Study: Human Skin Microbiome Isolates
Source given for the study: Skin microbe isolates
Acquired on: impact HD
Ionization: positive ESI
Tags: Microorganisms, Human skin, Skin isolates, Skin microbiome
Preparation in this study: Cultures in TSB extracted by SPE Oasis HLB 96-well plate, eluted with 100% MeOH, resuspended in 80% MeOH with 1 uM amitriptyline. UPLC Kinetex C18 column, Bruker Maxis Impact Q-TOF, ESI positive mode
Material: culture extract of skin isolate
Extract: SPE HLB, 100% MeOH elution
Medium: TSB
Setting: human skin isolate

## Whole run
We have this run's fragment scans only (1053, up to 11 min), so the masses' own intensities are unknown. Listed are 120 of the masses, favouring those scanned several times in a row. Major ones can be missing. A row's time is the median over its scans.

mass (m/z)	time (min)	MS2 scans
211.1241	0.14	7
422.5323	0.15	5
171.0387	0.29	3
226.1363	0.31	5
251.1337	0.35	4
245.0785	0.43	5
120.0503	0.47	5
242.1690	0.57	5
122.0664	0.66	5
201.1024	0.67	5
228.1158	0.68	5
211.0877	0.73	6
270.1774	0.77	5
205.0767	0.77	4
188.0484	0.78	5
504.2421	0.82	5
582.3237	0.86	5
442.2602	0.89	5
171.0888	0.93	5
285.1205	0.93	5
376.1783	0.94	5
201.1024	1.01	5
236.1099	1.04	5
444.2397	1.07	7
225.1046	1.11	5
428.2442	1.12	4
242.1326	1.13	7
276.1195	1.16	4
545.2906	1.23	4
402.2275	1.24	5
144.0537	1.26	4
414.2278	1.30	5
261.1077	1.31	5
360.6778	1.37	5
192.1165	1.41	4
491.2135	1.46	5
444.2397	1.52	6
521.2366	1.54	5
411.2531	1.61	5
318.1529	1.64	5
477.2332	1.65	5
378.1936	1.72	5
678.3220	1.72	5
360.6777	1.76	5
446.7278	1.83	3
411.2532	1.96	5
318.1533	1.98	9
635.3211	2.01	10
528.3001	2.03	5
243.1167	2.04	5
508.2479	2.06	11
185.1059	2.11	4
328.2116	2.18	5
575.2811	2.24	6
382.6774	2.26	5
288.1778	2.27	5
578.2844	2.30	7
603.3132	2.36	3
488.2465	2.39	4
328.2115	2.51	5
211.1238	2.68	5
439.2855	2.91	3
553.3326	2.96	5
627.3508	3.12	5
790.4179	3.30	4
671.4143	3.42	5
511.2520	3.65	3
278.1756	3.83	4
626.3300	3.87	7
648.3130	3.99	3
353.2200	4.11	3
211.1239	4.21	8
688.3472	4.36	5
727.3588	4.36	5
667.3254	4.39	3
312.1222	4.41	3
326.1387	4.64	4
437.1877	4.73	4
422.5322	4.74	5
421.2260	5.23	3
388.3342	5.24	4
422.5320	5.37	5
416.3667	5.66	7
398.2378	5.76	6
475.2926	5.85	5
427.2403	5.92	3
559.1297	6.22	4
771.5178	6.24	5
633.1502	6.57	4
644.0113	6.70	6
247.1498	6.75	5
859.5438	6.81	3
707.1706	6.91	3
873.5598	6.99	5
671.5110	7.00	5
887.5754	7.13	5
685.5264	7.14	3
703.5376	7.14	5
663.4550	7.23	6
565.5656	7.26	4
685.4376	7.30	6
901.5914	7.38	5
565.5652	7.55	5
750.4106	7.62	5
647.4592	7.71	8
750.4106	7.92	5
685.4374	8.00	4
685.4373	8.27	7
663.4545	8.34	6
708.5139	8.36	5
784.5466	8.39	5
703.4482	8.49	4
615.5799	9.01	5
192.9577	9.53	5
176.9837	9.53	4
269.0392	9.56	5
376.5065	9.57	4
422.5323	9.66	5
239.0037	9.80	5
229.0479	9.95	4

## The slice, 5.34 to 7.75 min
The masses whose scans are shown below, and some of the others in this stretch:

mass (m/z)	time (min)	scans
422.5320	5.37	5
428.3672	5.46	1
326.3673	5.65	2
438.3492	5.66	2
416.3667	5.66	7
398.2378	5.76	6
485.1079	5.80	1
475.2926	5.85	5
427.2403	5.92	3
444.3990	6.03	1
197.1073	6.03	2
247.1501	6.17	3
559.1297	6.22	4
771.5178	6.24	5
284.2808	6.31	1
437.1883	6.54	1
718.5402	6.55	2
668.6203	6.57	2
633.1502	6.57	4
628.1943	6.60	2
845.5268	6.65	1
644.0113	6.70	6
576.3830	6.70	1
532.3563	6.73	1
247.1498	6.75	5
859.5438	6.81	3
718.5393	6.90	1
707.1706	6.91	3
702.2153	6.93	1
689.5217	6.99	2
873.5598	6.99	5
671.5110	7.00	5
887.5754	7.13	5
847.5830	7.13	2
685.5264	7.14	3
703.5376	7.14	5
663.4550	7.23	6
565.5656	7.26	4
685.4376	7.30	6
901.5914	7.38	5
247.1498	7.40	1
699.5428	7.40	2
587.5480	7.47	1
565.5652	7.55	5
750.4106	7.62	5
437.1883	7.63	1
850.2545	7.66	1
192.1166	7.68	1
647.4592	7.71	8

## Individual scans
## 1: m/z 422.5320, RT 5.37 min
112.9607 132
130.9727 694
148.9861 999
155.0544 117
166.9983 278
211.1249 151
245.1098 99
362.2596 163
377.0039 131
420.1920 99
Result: Likely inorganic or metal-containing ion. Estimated probability 0.80.

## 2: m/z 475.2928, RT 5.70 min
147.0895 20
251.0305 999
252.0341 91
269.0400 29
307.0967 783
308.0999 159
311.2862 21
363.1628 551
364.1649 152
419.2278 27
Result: Tentative composition C26H35N8O+. This ion alone may not settle the call. Much of the strong signal is not assigned to this ion.

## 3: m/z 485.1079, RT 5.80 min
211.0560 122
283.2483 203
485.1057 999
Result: Likely siloxane background ion. This scan alone may not settle the call. Estimated probability 0.93.

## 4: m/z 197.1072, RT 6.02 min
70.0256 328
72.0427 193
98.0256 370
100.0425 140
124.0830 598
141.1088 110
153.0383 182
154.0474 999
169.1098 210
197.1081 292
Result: Formula: undetermined. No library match.

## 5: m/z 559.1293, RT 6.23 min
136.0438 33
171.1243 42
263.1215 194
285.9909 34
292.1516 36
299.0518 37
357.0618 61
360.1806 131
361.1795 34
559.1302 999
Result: Tentative composition C26H25ClN6NaO3S+. This scan alone may not settle the call. Estimated probability 0.69.
Annotated peaks:
- 171.1243 C7H15N4O+
- 263.1215 C14H19N2OS+
- 299.0518 C20H11OS+
- 357.0618 C17H11ClN6Na+
- 559.1302 precursor
Ranked candidates for C26H25ClN6O3S [M+Na]+:
- N#CCCN(C1CCCC1)S(=O)(=O)c1ccc(Nc2ncc3c(n2)-c2ccc(Cl)cc2NC(=O)C3)cc1: 8%
- [C-]#[N+]CCN(C1CCCC1)S(=O)(=O)c1ccc(Nc2ncc3c(n2)-c2ccc(Cl)cc2NC(=O)C3)cc1: 3%
- none of these: 89%

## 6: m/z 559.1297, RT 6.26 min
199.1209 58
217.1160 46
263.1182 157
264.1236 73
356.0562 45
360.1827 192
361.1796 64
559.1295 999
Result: Tentative composition C26H25ClN6NaO3S+. This scan alone may not settle the call. Estimated probability 0.69.
Annotated peaks:
- 199.1209 C11H16N2Na+
- 360.1827 C21H22N5O+ (C5H3ClNNaO2S lost)
- 559.1295 precursor
Ranked candidates for C26H25ClN6O3S [M+Na]+:
- N#CCCN(C1CCCC1)S(=O)(=O)c1ccc(Nc2ncc3c(n2)-c2ccc(Cl)cc2NC(=O)C3)cc1: 8%
- [C-]#[N+]CCN(C1CCCC1)S(=O)(=O)c1ccc(Nc2ncc3c(n2)-c2ccc(Cl)cc2NC(=O)C3)cc1: 3%
- none of these: 89%

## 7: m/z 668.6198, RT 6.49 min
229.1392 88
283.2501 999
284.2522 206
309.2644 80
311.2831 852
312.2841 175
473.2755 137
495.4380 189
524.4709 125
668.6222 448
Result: Tentative composition C41H82NO5+. This scan alone may not settle the call.

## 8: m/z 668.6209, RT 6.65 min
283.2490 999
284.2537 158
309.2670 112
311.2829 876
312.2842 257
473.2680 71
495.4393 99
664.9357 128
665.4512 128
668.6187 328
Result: Tentative composition C41H82NO5+. This scan alone may not settle the call.

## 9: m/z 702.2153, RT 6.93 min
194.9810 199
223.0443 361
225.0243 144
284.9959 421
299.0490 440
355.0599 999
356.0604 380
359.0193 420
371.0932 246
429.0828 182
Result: Formula candidates: C32H36N3O15+, score 0.31. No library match.

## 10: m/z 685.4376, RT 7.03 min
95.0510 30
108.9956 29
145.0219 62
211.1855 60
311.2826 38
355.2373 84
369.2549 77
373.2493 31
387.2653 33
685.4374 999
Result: Tentative composition C37H67O7P2+. This scan alone may not settle the call.

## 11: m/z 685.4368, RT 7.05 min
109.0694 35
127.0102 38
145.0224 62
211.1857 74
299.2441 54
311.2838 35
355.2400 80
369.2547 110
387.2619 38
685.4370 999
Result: Tentative composition C37H67O7P2+. This scan alone may not settle the call.

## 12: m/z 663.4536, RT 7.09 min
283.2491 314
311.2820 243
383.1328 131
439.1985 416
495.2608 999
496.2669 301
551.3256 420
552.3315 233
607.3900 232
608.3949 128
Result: The ion is C42H64O4P+. This scan alone may not settle the call. Much of the strong signal is not assigned to this ion.

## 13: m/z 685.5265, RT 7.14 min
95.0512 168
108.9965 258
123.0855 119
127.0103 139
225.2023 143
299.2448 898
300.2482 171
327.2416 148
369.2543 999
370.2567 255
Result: Formula: undetermined. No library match.

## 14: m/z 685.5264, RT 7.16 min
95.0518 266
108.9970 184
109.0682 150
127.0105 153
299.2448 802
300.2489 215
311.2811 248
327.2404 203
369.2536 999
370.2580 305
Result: Formula: undetermined. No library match.

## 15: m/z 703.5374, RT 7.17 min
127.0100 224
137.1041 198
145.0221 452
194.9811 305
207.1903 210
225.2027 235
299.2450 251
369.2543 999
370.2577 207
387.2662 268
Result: Formula: undetermined. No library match.

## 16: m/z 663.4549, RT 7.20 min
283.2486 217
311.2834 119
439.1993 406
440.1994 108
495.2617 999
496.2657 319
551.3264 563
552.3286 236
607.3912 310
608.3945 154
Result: The ion is C42H64O4P+. This scan alone may not settle the call.

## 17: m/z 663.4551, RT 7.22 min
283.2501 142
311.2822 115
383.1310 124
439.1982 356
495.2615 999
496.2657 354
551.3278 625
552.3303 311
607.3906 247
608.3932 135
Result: The ion is C42H64O4P+. This scan alone may not settle the call.

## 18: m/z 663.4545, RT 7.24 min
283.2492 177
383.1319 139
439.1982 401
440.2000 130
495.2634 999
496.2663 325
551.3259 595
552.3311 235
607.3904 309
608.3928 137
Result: The ion is C42H64O4P+. This scan alone may not settle the call.

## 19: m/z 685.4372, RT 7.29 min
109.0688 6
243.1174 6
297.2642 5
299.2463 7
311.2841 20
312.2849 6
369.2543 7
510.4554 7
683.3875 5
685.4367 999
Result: Tentative composition C37H67O7P2+. This scan alone may not settle the call.

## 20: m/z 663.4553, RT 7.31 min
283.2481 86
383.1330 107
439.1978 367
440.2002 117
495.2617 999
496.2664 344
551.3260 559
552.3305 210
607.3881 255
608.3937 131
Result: The ion is C42H64O4P+. This scan alone may not settle the call.

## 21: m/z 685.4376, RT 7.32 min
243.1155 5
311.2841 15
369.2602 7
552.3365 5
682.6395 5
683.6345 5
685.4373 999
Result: Tentative composition C37H67O7P2+. This scan alone may not settle the call.

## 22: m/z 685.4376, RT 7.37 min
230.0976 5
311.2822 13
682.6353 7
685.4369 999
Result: Tentative composition C37H67O7P2+. This scan alone may not settle the call.

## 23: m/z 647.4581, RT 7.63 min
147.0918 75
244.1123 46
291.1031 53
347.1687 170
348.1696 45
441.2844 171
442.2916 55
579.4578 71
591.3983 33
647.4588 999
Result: Tentative composition C42H64O3P+. This scan alone may not settle the call.

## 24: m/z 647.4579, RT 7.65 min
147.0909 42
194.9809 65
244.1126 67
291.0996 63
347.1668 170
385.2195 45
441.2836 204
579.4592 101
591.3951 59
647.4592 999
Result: Tentative composition C42H64O3P+. This scan alone may not settle the call.

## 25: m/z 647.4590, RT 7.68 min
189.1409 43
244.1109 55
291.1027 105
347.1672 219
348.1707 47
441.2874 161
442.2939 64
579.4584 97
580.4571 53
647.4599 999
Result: The ion is C42H64O3P+. This scan alone may not settle the call.

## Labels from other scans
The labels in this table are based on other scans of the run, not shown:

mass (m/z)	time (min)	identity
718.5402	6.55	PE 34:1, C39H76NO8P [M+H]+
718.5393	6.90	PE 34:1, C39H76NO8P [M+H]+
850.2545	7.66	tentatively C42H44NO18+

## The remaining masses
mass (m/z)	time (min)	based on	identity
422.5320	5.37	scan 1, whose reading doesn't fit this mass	unassigned
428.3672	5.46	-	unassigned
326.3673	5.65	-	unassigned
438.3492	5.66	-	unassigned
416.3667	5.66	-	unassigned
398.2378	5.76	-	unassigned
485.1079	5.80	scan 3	probably a siloxane background ion
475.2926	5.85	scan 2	tentatively C26H35N8O+ (the spectrum may be mixed)
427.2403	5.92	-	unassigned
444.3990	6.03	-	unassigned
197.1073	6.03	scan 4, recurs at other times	unassigned (perhaps background, or a peak's tail)
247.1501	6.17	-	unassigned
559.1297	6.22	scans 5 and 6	tentatively C26H25ClN6NaO3S+
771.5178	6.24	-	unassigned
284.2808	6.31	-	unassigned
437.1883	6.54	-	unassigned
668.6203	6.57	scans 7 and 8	tentatively C41H82NO5+
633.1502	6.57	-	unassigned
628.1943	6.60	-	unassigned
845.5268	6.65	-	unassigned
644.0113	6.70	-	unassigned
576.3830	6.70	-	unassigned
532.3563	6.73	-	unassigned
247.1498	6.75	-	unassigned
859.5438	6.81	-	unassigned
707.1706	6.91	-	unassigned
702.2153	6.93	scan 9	unassigned
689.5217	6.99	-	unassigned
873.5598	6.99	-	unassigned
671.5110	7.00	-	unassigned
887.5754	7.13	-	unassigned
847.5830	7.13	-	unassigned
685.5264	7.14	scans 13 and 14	unassigned
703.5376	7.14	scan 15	unassigned
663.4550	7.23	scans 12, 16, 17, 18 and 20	probably C42H64O4P+ (the spectrum may be mixed)
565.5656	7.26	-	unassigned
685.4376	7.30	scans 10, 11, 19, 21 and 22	tentatively C37H67O7P2+
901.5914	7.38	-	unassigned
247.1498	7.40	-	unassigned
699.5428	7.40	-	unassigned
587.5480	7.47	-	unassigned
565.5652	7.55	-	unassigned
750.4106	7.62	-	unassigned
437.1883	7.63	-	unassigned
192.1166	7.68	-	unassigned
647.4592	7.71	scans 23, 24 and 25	tentatively C42H64O3P+